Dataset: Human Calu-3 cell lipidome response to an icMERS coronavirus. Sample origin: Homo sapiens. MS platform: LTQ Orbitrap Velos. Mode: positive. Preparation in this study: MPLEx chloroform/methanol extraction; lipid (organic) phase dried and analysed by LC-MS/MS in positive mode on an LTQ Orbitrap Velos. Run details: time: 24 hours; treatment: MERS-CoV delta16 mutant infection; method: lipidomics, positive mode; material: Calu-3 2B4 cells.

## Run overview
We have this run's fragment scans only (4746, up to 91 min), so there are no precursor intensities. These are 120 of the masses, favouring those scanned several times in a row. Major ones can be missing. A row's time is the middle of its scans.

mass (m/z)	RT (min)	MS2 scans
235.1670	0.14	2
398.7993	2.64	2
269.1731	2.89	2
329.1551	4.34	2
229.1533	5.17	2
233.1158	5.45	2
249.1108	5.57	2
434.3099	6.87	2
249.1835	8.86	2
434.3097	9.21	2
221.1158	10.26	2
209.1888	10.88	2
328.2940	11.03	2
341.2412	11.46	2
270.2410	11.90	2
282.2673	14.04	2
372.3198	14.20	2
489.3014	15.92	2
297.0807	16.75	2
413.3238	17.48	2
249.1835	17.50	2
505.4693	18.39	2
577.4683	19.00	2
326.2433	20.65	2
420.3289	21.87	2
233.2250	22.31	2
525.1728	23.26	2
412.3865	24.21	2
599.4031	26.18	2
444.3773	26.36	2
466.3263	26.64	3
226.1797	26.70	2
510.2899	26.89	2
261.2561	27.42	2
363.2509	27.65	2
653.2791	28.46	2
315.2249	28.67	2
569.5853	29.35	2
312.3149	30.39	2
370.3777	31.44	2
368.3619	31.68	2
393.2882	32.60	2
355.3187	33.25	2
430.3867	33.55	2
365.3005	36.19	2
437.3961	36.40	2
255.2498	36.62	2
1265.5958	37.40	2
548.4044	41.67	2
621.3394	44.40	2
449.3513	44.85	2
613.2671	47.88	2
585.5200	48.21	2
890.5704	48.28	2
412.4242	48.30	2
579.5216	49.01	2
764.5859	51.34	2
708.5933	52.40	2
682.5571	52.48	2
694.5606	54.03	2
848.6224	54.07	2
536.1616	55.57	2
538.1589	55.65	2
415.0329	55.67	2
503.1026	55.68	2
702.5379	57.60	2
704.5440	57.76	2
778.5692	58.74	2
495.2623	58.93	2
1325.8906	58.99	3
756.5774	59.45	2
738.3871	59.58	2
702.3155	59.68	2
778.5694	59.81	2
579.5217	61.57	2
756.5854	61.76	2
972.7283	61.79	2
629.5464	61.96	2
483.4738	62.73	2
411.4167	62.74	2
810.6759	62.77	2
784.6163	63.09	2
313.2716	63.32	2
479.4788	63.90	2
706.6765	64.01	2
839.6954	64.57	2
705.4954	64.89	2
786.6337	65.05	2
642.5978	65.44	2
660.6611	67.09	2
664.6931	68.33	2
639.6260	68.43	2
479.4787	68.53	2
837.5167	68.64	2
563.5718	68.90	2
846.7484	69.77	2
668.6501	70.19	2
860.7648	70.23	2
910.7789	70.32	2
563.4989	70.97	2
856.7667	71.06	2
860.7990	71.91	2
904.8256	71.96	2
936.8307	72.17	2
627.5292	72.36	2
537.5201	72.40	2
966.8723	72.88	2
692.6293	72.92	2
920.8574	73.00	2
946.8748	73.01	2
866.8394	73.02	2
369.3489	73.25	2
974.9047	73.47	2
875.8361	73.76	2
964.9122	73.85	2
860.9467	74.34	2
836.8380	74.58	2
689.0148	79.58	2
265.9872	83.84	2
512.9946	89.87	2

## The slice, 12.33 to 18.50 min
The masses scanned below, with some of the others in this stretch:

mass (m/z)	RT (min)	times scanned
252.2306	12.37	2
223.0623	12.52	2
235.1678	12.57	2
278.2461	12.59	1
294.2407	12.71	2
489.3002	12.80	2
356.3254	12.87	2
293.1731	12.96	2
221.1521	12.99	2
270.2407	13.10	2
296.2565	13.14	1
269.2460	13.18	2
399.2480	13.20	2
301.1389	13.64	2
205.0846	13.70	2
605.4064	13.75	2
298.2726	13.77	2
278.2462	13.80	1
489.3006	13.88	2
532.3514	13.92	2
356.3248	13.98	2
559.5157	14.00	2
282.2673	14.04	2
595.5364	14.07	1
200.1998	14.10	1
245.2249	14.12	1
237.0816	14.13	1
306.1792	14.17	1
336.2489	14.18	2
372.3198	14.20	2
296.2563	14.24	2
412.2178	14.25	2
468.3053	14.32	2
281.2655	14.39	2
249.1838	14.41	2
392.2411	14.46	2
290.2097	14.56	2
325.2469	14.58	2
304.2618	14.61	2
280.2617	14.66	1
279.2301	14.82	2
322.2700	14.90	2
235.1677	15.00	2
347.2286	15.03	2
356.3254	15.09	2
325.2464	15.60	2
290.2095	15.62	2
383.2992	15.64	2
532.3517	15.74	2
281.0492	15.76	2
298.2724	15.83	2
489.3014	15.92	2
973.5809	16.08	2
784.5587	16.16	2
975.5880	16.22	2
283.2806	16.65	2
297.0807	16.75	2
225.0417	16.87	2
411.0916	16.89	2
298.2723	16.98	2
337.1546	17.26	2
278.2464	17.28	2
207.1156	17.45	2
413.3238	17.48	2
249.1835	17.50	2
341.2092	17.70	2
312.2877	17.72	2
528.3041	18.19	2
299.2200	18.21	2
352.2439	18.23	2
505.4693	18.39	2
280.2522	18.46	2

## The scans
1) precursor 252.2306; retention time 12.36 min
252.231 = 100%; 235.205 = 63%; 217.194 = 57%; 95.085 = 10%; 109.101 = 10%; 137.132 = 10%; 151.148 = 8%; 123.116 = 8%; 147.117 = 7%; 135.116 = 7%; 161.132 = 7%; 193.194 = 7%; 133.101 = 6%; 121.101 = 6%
Composition C16H30NO+; not identified further. (p = 0.98). Likely class: Fatty Acyls.
Fragment ions: 252.231 precursor; 235.205 C16H27O+; 217.194 C16H25+; 193.194 C14H25+; 151.148 C11H19+; 137.132 C10H17+; 135.116 C10H15+; 133.101 C10H13+; 123.116 C9H15+; 121.101 C9H13+; 109.101 C8H13+; 95.085 C7H11+

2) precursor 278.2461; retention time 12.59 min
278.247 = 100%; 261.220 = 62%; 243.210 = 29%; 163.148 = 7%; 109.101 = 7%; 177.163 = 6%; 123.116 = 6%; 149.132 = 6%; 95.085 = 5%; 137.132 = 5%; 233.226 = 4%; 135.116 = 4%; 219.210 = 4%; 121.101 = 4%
Composition C18H32NO+; not identified further. (p = 0.98).
Fragment ions: 278.247 precursor; 261.220 C18H29O+; 243.210 C18H27+; 233.226 C17H29+; 219.210 C16H27+; 177.163 C13H21+; 163.148 C12H19+; 149.132 C11H17+; 137.132 C10H17+; 135.116 C10H15+; 123.116 C9H15+; 121.101 C9H13+; 109.101 C8H13+; 95.085 C7H11+

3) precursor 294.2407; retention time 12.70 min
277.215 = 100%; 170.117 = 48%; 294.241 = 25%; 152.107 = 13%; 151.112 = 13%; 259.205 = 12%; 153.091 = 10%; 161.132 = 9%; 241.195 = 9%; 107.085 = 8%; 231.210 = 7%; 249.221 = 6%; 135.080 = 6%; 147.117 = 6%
Composition C18H32NO2+; not identified further. (p = 0.98). Likely class: Fatty Acyls.
Fragment ions: 294.241 precursor; 277.215 C18H29O2+; 259.205 C18H27O+; 249.221 C17H29O+; 241.195 C18H25+; 231.210 C17H27+; 170.117 C9H16NO2+; 161.132 C12H17+; 153.091 C9H13O2+; 152.107 C9H14NO+; 151.112 C10H15O+; 147.117 C11H15+; 135.080 C9H11O+; 107.085 C8H11+

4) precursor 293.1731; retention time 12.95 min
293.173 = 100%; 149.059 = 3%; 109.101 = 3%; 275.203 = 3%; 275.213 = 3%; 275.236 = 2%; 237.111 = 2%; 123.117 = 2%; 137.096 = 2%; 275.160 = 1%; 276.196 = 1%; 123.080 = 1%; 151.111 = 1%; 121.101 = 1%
Composition C17H25O4+; not identified further. (p = 0.98).
Fragment ions: 293.173 precursor; 237.111 C13H17O4+; 151.111 C10H15O+; 149.059 C9H9O2+; 137.096 C9H13O+; 123.117 C9H15+; 123.080 C8H11O+; 121.101 C9H13+; 109.101 C8H13+

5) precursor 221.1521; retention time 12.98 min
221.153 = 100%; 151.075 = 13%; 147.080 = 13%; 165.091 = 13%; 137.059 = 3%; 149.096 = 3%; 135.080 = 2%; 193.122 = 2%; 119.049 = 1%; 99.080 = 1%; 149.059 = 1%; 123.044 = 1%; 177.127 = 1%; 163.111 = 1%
Composition C14H21O2+; not identified further. (p = 1.00). Likely class: Organooxygen compounds.
Fragment ions: 221.153 precursor; 193.122 C12H17O2+; 177.127 C12H17O+; 165.091 C10H13O2+; 163.111 C11H15O+; 151.075 C9H11O2+; 149.096 C10H13O+; 149.059 C9H9O2+; 147.080 C10H11O+; 137.059 C8H9O2+; 135.080 C9H11O+; 123.044 C7H7O2+; 119.049 C8H7O+; 99.080 C6H11O+

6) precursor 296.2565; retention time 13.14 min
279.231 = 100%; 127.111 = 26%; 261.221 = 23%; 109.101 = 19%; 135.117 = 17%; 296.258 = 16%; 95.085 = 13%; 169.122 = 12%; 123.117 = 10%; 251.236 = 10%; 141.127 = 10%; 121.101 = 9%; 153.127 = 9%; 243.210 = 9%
Composition C18H34NO2+; not identified further. (p = 1.00).
Fragment ions: 296.258 precursor; 279.231 C18H31O2+; 261.221 C18H29O+; 251.236 C17H31O+; 243.210 C18H27+; 169.122 C10H17O2+; 153.127 C10H17O+; 141.127 C9H17O+; 135.117 C10H15+; 127.111 C8H15O+; 123.117 C9H15+; 121.101 C9H13+; 109.101 C8H13+; 95.085 C7H11+

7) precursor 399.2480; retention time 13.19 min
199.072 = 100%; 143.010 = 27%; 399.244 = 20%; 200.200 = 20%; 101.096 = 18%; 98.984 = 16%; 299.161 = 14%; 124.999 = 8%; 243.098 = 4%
Formula C18H39O7P, ion [M+H]+. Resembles Tri(butoxyethyl)phosphate (CCCCOCCOP(=O)(OCCOCCCC)OCCOCCCC) but not peak for peak; possibly an isomer.
Fragment ions: 299.161 C12H28O6P+; 243.098 C8H20O6P+; 199.072 C6H16O5P+; 143.010 C2H8O5P+; 124.999 C2H6O4P+

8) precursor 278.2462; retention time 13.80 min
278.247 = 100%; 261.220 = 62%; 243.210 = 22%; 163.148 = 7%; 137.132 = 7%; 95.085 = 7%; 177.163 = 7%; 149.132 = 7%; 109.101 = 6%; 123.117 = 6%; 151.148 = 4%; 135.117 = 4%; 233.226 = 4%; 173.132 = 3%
Composition C18H32NO+; not identified further. (p = 0.98).
Fragment ions: 278.247 precursor; 261.220 C18H29O+; 243.210 C18H27+; 233.226 C17H29+; 177.163 C13H21+; 163.148 C12H19+; 151.148 C11H19+; 149.132 C11H17+; 137.132 C10H17+; 135.117 C10H15+; 123.117 C9H15+; 109.101 C8H13+; 95.085 C7H11+

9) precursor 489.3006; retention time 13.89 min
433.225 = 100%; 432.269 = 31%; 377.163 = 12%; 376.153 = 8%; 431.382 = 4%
Tentative composition C29H44O4P+. The selected precursor is its M+2 isotope peak.

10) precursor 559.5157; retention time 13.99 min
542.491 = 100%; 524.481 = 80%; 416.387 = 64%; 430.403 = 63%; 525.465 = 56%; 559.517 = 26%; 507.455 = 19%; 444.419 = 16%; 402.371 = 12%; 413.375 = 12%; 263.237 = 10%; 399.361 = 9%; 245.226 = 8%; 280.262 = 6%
Tentative composition C36H67N2O2+. (p = 0.81).
Fragment ions: 559.517 precursor; 542.491 C36H64NO2+; 524.481 C36H62NO+; 444.419 C30H54NO+; 430.403 C29H52NO+; 416.387 C28H50NO+; 413.375 C29H49O+; 402.371 C27H48NO+; 399.361 C28H47O+; 280.262 C18H34NO+; 263.237 C18H31O+; 245.226 C18H29+

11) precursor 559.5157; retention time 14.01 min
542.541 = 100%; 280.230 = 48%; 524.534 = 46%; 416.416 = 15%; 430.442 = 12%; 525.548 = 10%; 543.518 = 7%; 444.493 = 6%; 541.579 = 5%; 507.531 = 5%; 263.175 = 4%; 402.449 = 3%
Tentative composition C36H67N2O2+. This scan alone may not settle the call. Much of the strong signal is not assigned to this ion.

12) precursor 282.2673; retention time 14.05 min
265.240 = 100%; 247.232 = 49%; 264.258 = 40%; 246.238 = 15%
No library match. No confident formula. Losses from the precursor: H2O to 264.258, H2O + NH3 to 247.232.

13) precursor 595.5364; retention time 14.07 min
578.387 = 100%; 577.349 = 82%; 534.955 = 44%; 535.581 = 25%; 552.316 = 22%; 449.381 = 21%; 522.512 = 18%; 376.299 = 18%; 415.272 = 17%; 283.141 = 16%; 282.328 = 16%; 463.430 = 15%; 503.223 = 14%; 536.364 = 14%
Tentative composition C36H71N2O4+. Another ion of the same compound would help confirm this. Much of the strong signal is not assigned to this ion.

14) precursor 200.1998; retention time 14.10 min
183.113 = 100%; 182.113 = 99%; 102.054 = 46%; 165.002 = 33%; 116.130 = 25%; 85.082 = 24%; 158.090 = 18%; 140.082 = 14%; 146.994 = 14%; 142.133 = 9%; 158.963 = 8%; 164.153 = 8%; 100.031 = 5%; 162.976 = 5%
Tentative composition C12H26NO+. Much of the strong signal is not assigned to this ion.

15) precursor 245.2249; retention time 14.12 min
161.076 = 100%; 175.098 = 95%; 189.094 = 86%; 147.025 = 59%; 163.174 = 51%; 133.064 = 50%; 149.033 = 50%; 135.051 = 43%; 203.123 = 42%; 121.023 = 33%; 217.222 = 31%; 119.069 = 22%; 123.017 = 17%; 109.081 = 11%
Composition C18H29+; not identified further. This scan alone may not settle the call. Much of the strong signal is not assigned to this ion.

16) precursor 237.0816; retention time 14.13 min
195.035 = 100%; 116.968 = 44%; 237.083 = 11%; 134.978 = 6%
Reads as inorganic or metal-containing ion. (p = 0.93)

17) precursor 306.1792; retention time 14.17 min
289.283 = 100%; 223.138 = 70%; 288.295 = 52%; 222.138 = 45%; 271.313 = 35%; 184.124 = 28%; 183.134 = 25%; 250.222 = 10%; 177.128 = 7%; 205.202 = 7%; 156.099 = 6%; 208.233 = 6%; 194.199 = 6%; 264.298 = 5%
Tentative composition C16H24N3O3+. This scan alone may not settle the call. Much of the strong signal is not assigned to this ion.

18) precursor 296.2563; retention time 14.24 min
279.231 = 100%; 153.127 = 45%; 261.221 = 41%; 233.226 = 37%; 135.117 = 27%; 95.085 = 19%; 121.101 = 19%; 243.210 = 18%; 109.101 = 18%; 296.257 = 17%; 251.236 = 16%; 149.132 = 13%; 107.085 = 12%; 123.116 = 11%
Composition C18H34NO2+; not identified further. (p = 0.99).
Fragment ions: 296.257 precursor; 279.231 C18H31O2+; 261.221 C18H29O+; 251.236 C17H31O+; 243.210 C18H27+; 233.226 C17H29+; 153.127 C10H17O+; 149.132 C11H17+; 135.117 C10H15+; 123.116 C9H15+; 121.101 C9H13+; 109.101 C8H13+; 107.085 C8H11+; 95.085 C7H11+

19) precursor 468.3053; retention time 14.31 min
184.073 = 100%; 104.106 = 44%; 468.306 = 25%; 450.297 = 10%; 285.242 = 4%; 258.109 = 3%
LPC 14:0, C22H46NO7P, [M+H]+; lysophosphatidylcholine by its class-specific fragments. The spectrum gives chain length, not branching or attachment site.
Fragment ions: 468.306 precursor; 450.297 C22H45NO6P+; 285.242 C17H33O3+; 184.073 C5H15NO4P+; 104.106 C5H14NO+

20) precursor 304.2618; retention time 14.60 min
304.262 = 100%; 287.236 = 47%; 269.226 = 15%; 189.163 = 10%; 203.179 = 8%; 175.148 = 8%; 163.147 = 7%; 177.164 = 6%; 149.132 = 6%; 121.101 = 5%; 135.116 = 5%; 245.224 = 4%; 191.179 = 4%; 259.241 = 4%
Composition C20H34NO+; not identified further. (p = 1.00). Likely class: Fatty Acyls.
Fragment ions: 304.262 precursor; 287.236 C20H31O+; 269.226 C20H29+; 259.241 C19H31+; 203.179 C15H23+; 191.179 C14H23+; 189.163 C14H21+; 177.164 C13H21+; 175.148 C13H19+; 163.147 C12H19+; 149.132 C11H17+; 135.116 C10H15+; 121.101 C9H13+

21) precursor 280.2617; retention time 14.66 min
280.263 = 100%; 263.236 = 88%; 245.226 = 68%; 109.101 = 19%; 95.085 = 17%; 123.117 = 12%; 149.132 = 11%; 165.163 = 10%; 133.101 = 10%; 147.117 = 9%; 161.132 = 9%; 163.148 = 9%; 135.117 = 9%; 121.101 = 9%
Composition C18H34NO+; not identified further. (p = 1.00).
Fragment ions: 280.263 precursor; 263.236 C18H31O+; 245.226 C18H29+; 165.163 C12H21+; 163.148 C12H19+; 149.132 C11H17+; 147.117 C11H15+; 135.117 C10H15+; 133.101 C10H13+; 123.117 C9H15+; 121.101 C9H13+; 109.101 C8H13+; 95.085 C7H11+

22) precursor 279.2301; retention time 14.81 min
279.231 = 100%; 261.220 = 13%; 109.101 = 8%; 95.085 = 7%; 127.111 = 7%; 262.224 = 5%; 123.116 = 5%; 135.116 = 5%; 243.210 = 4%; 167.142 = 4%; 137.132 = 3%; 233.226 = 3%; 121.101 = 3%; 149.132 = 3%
Composition C18H31O2+; not identified further. (p = 1.00). Likely class: Fatty Acyls.
Fragment ions: 279.231 precursor; 261.220 C18H29O+; 243.210 C18H27+; 233.226 C17H29+; 167.142 C11H19O+; 149.132 C11H17+; 137.132 C10H17+; 135.116 C10H15+; 127.111 C8H15O+; 123.116 C9H15+; 121.101 C9H13+; 109.101 C8H13+; 95.085 C7H11+

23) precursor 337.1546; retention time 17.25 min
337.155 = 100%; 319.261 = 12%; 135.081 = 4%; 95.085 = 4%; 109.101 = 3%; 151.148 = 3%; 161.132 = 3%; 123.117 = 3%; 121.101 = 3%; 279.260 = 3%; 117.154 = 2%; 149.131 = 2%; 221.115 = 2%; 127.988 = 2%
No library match. No confident formula. By mass alone: 161.132 C12H17+, 151.148 C11H19+, 135.081 C9H11O+, 123.117 C9H15+, 121.101 C9H13+, 109.101 C8H13+, 95.085 C7H11+.

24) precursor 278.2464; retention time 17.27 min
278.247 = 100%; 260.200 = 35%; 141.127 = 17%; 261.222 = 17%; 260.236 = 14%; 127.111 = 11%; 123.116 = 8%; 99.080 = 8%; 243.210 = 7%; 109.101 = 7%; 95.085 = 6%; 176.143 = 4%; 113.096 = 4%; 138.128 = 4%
Composition C18H32NO+; not identified further. (p = 0.97).
Fragment ions: 278.247 precursor; 261.222 C18H29O+; 260.236 C18H30N+; 243.210 C18H27+; 176.143 C12H18N+; 141.127 C9H17O+; 138.128 C9H16N+; 127.111 C8H15O+; 123.116 C9H15+; 113.096 C7H13O+; 109.101 C8H13+; 99.080 C6H11O+; 95.085 C7H11+

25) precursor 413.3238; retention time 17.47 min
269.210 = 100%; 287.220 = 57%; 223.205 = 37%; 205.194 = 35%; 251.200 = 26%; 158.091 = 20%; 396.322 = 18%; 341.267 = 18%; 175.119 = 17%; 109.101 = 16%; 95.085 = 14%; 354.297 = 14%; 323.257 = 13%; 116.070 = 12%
Tentative composition C24H45O5+. (p = 0.81).
Fragment ions: 341.267 C20H37O4+; 323.257 C20H35O3+; 287.220 C16H31O4+; 269.210 C16H29O3+; 251.200 C16H27O2+; 223.205 C15H27O+; 205.194 C15H25+; 109.101 C8H13+; 95.085 C7H11+

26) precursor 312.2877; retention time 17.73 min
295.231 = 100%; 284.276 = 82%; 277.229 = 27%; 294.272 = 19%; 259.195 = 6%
Tentative composition C19H38NO2+. Much of the strong signal is not assigned to this ion.

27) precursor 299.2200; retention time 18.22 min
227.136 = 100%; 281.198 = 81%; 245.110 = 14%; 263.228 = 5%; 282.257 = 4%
Composition C17H31O4+; not identified further. This scan alone may not settle the call. Much of the strong signal is not assigned to this ion.

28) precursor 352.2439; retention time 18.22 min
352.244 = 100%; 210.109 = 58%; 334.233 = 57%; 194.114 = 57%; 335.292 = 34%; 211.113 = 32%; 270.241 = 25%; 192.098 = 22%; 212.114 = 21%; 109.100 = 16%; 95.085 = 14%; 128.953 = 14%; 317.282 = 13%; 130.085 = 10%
Tentative composition C18H35NNaO4+. This scan alone may not settle the call. (p = 0.77).
Fragment ions: 352.244 precursor; 334.233 C18H33NNaO3+; 270.241 C16H32NO2+; 210.109 C9H17NNaO3+; 194.114 C9H17NNaO2+; 192.098 C9H15NNaO2+; 130.085 C6H12NO2+; 109.100 C8H13+; 95.085 C7H11+

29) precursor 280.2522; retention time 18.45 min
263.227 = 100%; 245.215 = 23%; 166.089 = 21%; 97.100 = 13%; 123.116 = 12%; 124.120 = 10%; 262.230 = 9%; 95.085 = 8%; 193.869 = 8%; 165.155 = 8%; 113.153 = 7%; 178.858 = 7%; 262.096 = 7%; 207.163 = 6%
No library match. No confident formula. Losses from the precursor: NH3 to 263.227.

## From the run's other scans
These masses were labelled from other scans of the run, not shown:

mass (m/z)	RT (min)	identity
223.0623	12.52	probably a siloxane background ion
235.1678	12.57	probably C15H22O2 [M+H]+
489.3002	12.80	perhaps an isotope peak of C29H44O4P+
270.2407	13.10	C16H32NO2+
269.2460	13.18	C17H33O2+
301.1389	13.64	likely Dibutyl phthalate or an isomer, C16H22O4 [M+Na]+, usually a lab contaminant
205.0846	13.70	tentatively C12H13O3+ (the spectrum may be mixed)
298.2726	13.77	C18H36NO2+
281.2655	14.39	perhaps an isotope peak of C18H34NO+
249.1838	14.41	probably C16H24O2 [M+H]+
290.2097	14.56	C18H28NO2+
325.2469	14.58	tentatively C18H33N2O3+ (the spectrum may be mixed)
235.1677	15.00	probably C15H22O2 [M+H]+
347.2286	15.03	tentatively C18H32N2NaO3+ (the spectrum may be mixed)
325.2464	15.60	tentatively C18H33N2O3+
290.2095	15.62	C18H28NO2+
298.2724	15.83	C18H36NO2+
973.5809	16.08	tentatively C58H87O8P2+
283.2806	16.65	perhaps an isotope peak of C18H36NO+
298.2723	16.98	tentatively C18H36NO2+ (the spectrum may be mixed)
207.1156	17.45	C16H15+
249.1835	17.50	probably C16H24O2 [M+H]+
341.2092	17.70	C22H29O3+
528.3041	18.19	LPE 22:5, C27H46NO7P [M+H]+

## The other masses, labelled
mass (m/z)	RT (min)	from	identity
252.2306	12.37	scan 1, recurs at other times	C16H30NO+ (perhaps background, or a peak's tail)
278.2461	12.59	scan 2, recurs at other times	C18H32NO+ (perhaps background, or a peak's tail)
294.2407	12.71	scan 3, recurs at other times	C18H32NO2+ (perhaps background, or a peak's tail)
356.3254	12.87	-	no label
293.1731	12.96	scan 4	C17H25O4+
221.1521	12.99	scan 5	C14H21O2+
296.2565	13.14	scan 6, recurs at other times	C18H34NO2+ (perhaps background, or a peak's tail)
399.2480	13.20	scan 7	tentatively Tri(butoxyethyl)phosphate or an isomer, C18H39O7P [M+H]+, usually a lab contaminant
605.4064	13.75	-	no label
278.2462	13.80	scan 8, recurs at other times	C18H32NO+ (perhaps background, or a peak's tail)
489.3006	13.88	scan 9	perhaps an isotope peak of C29H44O4P+
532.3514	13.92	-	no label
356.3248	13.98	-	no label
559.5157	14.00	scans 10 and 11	tentatively C36H67N2O2+
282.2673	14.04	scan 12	no label
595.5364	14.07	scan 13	tentatively C36H71N2O4+ (the spectrum may be mixed)
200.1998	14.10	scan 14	tentatively C12H26NO+ (the spectrum may be mixed)
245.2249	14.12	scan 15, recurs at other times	probably C18H29+ (the spectrum may be mixed) (perhaps background, or a peak's tail)
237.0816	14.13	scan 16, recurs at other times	probably an inorganic or metal-containing ion (perhaps background, or a peak's tail)
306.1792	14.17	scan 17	tentatively C16H24N3O3+ (the spectrum may be mixed)
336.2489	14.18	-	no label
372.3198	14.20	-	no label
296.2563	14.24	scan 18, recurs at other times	C18H34NO2+ (perhaps background, or a peak's tail)
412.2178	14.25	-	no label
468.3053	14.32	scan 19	LPC 14:0, C22H46NO7P [M+H]+
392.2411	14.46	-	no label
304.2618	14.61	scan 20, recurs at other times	C20H34NO+ (perhaps background, or a peak's tail)
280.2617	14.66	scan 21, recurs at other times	C18H34NO+ (perhaps background, or a peak's tail)
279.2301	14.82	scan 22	C18H31O2+
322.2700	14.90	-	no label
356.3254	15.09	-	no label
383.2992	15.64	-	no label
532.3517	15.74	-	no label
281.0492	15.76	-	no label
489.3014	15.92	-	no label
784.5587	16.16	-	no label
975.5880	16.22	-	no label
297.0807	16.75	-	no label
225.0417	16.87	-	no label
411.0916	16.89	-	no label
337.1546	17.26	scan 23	no label
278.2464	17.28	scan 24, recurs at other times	C18H32NO+ (perhaps background, or a peak's tail)
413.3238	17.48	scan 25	tentatively C24H45O5+
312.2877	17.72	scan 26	tentatively C19H38NO2+ (the spectrum may be mixed)
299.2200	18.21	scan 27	probably C17H31O4+ (the spectrum may be mixed)
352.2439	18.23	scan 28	tentatively C18H35NNaO4+
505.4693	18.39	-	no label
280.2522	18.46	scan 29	no label